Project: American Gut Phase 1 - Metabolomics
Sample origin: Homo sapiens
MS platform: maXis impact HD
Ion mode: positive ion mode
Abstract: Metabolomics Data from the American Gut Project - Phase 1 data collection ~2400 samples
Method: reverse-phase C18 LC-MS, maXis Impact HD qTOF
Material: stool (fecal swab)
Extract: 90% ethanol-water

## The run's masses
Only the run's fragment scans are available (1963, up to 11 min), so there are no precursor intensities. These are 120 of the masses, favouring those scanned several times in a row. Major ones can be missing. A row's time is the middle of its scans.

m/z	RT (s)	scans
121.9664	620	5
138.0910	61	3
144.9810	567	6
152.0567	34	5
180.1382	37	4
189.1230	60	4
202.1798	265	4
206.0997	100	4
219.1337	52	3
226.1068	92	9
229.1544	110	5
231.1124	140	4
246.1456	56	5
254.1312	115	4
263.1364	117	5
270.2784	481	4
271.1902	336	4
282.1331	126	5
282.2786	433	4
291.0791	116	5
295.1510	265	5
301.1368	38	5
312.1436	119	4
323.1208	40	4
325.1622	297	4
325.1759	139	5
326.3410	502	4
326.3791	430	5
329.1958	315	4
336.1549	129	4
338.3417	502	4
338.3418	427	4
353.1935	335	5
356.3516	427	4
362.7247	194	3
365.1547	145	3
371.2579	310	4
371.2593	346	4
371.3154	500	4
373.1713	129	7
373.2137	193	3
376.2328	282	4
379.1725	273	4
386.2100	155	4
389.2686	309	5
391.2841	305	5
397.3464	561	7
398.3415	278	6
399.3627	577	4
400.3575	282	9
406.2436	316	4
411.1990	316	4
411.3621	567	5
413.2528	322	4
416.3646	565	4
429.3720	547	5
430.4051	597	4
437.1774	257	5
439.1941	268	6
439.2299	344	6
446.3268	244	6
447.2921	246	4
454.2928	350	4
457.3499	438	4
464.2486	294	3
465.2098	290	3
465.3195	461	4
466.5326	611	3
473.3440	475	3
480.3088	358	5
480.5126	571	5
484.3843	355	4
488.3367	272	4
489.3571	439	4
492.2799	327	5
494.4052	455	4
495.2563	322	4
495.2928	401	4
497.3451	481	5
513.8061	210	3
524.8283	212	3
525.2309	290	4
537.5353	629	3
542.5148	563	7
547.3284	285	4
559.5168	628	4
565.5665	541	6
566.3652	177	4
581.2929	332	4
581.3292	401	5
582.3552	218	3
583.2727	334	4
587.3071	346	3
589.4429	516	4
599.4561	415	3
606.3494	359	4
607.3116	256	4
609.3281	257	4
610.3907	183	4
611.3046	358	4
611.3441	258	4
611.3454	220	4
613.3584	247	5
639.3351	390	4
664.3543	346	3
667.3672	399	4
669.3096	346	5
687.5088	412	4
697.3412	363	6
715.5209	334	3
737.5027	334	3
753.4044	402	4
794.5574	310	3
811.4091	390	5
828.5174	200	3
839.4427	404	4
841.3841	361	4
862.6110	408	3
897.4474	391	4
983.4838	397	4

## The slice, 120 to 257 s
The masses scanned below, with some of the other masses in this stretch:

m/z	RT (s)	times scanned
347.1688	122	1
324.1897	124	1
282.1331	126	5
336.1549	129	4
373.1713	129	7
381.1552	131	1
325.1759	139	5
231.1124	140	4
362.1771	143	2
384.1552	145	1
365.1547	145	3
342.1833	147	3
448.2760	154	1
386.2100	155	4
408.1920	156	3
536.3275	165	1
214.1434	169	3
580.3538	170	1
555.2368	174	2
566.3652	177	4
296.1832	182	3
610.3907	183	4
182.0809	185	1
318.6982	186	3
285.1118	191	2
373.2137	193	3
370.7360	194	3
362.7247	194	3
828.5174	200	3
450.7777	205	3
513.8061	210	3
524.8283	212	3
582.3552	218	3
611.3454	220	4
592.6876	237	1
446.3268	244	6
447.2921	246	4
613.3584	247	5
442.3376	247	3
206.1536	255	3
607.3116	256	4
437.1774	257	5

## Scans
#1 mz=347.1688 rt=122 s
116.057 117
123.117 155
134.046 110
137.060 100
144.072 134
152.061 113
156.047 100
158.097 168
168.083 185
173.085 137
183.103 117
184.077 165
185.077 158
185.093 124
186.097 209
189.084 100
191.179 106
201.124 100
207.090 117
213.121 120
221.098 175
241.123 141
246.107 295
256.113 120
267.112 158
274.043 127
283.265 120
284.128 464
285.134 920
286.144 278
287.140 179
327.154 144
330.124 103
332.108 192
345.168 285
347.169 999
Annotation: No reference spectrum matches. No formula scored well. Small ions: 158.097 C11H12N+, 123.117 C9H15+.

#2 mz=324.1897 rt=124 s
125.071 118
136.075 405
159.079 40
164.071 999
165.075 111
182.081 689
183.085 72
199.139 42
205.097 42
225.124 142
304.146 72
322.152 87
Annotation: Ion formula probably C16H26N3O4+. Estimated probability 0.76.
Assigned peaks: 225.124 = C14H15N3+• | 205.097 = C11H13N2O2+ | 182.081 = C9H12NO3+ | 164.071 = C9H10NO2+ | 159.079 = C11H11O+ | 136.075 = C8H10NO+ | 125.071 = C6H9N2O+

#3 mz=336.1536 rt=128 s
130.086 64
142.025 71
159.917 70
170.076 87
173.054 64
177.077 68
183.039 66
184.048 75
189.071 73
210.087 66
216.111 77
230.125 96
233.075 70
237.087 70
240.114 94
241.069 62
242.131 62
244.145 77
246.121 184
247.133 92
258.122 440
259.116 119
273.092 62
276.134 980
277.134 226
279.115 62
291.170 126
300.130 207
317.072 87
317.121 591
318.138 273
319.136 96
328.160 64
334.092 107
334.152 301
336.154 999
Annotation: Ion formula probably C16H22N3O5+. This scan alone may not settle the call.

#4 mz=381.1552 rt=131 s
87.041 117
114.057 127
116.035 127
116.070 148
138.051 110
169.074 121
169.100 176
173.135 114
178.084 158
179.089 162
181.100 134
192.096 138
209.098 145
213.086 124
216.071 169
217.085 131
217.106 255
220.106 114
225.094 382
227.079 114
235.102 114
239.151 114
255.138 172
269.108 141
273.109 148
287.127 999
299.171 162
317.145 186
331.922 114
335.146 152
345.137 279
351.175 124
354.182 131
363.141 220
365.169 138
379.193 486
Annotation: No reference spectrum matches. No formula scored well. Small ions: 169.100 C13H13+, 116.070 C5H10NO2+, 116.035 C4H6NO3+.

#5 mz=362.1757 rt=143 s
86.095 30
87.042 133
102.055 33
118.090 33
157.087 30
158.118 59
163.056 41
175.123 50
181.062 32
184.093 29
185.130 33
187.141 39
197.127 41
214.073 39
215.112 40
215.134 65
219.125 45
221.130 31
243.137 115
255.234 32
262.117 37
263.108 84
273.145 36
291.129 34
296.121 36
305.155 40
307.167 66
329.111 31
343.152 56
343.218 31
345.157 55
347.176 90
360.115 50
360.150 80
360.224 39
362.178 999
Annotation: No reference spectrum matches. No formula scored well. Small ions: 102.055 C4H8NO2+.

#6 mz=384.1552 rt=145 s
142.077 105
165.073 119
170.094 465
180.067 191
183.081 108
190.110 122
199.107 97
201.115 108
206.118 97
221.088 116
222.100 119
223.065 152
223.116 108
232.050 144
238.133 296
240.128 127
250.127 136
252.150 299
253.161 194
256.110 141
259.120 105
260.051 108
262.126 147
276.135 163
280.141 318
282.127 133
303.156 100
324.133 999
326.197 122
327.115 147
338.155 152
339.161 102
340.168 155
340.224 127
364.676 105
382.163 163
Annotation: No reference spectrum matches. No formula scored well. Neutral losses: C2H4O2 to 324.133, C6H10O5 to 222.100.

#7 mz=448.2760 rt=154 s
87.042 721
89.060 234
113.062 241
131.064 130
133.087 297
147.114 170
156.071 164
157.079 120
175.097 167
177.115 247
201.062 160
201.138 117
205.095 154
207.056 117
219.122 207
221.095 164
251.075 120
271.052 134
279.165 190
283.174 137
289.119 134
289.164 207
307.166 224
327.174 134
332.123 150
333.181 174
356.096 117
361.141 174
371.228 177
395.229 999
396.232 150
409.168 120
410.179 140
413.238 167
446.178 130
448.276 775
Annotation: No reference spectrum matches. No formula scored well. Neutral losses: H2O + NH3 to 413.238. Small ions: 89.060 C4H9O2+. Often a marker: 89.060 (polyethylene glycol unit); isomers are possible.

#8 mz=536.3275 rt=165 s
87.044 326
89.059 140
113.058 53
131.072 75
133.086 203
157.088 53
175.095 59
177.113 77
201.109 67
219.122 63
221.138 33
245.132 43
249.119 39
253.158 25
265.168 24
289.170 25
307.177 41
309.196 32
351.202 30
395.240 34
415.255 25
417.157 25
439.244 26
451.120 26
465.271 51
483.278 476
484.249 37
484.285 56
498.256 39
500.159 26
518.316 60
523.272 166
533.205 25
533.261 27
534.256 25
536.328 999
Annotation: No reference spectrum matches. No formula scored well. Neutral losses: H2O to 518.316. Small ions: 133.086 C6H13O3+, 89.059 C4H9O2+, 87.044 C4H7O2+. Often a marker: 133.086 (polyethylene glycol unit), 89.059 (polyethylene glycol unit); isomers are possible.

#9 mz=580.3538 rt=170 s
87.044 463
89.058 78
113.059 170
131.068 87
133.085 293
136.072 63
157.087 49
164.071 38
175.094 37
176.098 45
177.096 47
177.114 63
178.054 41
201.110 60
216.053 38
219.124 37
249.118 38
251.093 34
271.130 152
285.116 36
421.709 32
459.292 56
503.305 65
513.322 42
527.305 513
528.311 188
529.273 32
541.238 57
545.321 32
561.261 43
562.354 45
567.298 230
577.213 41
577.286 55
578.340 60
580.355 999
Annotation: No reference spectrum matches. No formula scored well. Small ions: 87.044 C4H7O2+.

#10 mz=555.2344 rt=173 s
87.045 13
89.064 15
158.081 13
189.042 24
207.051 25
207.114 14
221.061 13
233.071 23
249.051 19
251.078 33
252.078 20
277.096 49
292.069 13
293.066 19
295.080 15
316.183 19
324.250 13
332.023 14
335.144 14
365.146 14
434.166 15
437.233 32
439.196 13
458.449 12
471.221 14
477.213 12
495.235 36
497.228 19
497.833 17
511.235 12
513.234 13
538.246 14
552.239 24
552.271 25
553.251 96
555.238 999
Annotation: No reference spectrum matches. No formula scored well. Small ions: 158.081 C7H12NO3+, 87.045 C4H7O2+.

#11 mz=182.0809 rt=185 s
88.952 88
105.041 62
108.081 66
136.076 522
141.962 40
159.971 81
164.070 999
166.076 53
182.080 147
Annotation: The ion is C9H12NO3+. Estimated probability 1.00.
Assigned peaks: 182.080 = C9H12NO3+ (precursor) | 164.070 = C9H10NO2+ loss of H2O | 136.076 = C8H10NO+ loss of CH2O2 | 108.081 = C7H10N+ loss of C2H2O3

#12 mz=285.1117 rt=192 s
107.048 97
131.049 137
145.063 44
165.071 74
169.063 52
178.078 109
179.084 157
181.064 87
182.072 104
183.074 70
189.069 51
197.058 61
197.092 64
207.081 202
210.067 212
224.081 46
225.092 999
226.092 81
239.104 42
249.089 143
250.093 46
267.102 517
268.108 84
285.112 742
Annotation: The ion is C17H17O4+. Estimated probability 1.00.
Assigned peaks: 285.112 = C17H17O4+ (precursor) | 267.102 = C17H15O3+ loss of H2O | 239.104 = C16H15O2+ loss of CH2O2 | 225.092 = C15H13O2+ loss of C2H4O2 | 210.067 = C14H10O2+• | 207.081 = C15H11O+ loss of C2H6O3 | 197.058 = C13H9O2+ loss of C4H8O2 | 189.069 = C15H9+ | 182.072 = C13H10O+• | 181.064 = C13H9O+ | 179.084 = C14H11+ | 178.078 = C14H10+• | 131.049 = C9H7O+ | 107.048 = C7H7O+

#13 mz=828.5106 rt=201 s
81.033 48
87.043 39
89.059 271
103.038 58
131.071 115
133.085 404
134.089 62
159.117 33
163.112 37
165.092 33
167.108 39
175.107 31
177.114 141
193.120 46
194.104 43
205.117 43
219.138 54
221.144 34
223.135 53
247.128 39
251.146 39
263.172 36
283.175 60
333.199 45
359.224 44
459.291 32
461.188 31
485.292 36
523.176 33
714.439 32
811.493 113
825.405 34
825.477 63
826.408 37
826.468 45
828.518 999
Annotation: Ion formula probably C36H78NO19+. This scan alone may not settle the call. Estimated probability 0.81.
Assigned peaks: 828.518 = C36H78NO19+ (precursor) | 359.224 = C25H29NO+• | 283.175 = C12H27O7+ | 223.135 = C16H17N+• | 219.138 = C14H19O2+ | 159.117 = C12H15+ | 133.085 = C6H13O3+ | 131.071 = C6H11O3+ | 103.038 = C4H7O3+ | 89.059 = C4H9O2+ | 87.043 = C4H7O2+ | 81.033 = C5H5O+

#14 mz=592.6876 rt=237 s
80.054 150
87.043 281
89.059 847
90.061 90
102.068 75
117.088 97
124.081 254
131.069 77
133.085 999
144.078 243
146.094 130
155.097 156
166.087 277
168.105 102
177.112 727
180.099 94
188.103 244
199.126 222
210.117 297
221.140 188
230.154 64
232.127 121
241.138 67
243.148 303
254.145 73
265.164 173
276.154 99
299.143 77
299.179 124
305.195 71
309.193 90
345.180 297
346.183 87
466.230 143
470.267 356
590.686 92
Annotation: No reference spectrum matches. No formula scored well. Small ions: 89.059 C4H9O2+, 87.043 C4H7O2+. Often a marker: 89.059 (polyethylene glycol unit); isomers are possible.

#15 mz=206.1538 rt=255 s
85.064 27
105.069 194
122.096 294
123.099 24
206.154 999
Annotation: C13H20NO+; most likely C13H19NO as [M+H]+. No structure assigned. Estimated probability 0.99.
Possible structures for C13H19NO [M+H]+ (probability): N-(2-phenylethyl)pentanamide, CCCCC(=O)NCCc1ccccc1, p=19% | 3-methyl-n-(2-phenylethyl)butanamide, CC(C)CC(=O)NCCc1ccccc1, p=19% | 2-Methylbutyric acid 2-phenylethylamide, CCC(C)C(=O)NCCc1ccccc1, p=3% | none of these, p=59%
Assigned peaks: 206.154 = C13H20NO+ (precursor) | 122.096 = C8H12N+ loss of C5H8O | 105.069 = C8H9+ | 85.064 = C5H9O+

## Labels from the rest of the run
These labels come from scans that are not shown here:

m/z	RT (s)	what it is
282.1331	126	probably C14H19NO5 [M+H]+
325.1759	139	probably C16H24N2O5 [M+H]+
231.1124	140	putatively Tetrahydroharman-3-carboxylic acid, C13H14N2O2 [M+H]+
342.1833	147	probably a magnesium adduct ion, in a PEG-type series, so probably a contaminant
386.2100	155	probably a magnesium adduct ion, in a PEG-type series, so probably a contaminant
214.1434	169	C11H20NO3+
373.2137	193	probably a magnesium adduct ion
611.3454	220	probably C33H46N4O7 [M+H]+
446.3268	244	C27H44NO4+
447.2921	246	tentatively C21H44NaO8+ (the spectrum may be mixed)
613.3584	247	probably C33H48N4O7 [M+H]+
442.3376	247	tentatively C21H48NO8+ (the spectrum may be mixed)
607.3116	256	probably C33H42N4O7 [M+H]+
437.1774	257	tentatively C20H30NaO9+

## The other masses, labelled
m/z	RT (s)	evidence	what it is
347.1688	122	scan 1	no label
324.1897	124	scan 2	tentatively C16H26N3O4+
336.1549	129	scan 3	tentatively C16H22N3O5+
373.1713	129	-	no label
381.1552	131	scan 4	no label
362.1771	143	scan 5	no label
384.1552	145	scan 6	no label
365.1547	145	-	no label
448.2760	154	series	probably an ethoxylated polymer, one of a series 44.026 Da apart in neutral mass
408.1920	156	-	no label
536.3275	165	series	probably an ethoxylated polymer, one of a series 44.026 Da apart in neutral mass
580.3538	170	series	probably an ethoxylated polymer, one of a series 44.026 Da apart in neutral mass
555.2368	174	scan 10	no label
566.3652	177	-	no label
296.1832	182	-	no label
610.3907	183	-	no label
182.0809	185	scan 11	C9H12NO3+
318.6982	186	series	probably an ethoxylated polymer, one of a series 44.026 Da apart in neutral mass
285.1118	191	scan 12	C17H17O4+
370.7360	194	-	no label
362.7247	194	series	probably an ethoxylated polymer, one of a series 44.026 Da apart in neutral mass
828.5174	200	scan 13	tentatively C36H78NO19+, in a PEG-type series, so probably a contaminant
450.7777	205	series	probably an ethoxylated polymer, one of a series 44.026 Da apart in neutral mass
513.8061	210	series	probably an ethoxylated polymer, one of a series 44.026 Da apart in neutral mass
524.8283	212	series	probably an ethoxylated polymer, one of a series 44.026 Da apart in neutral mass
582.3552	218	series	probably an ethoxylated polymer, one of a series 44.026 Da apart in neutral mass
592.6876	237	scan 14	no label
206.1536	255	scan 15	probably C13H19NO [M+H]+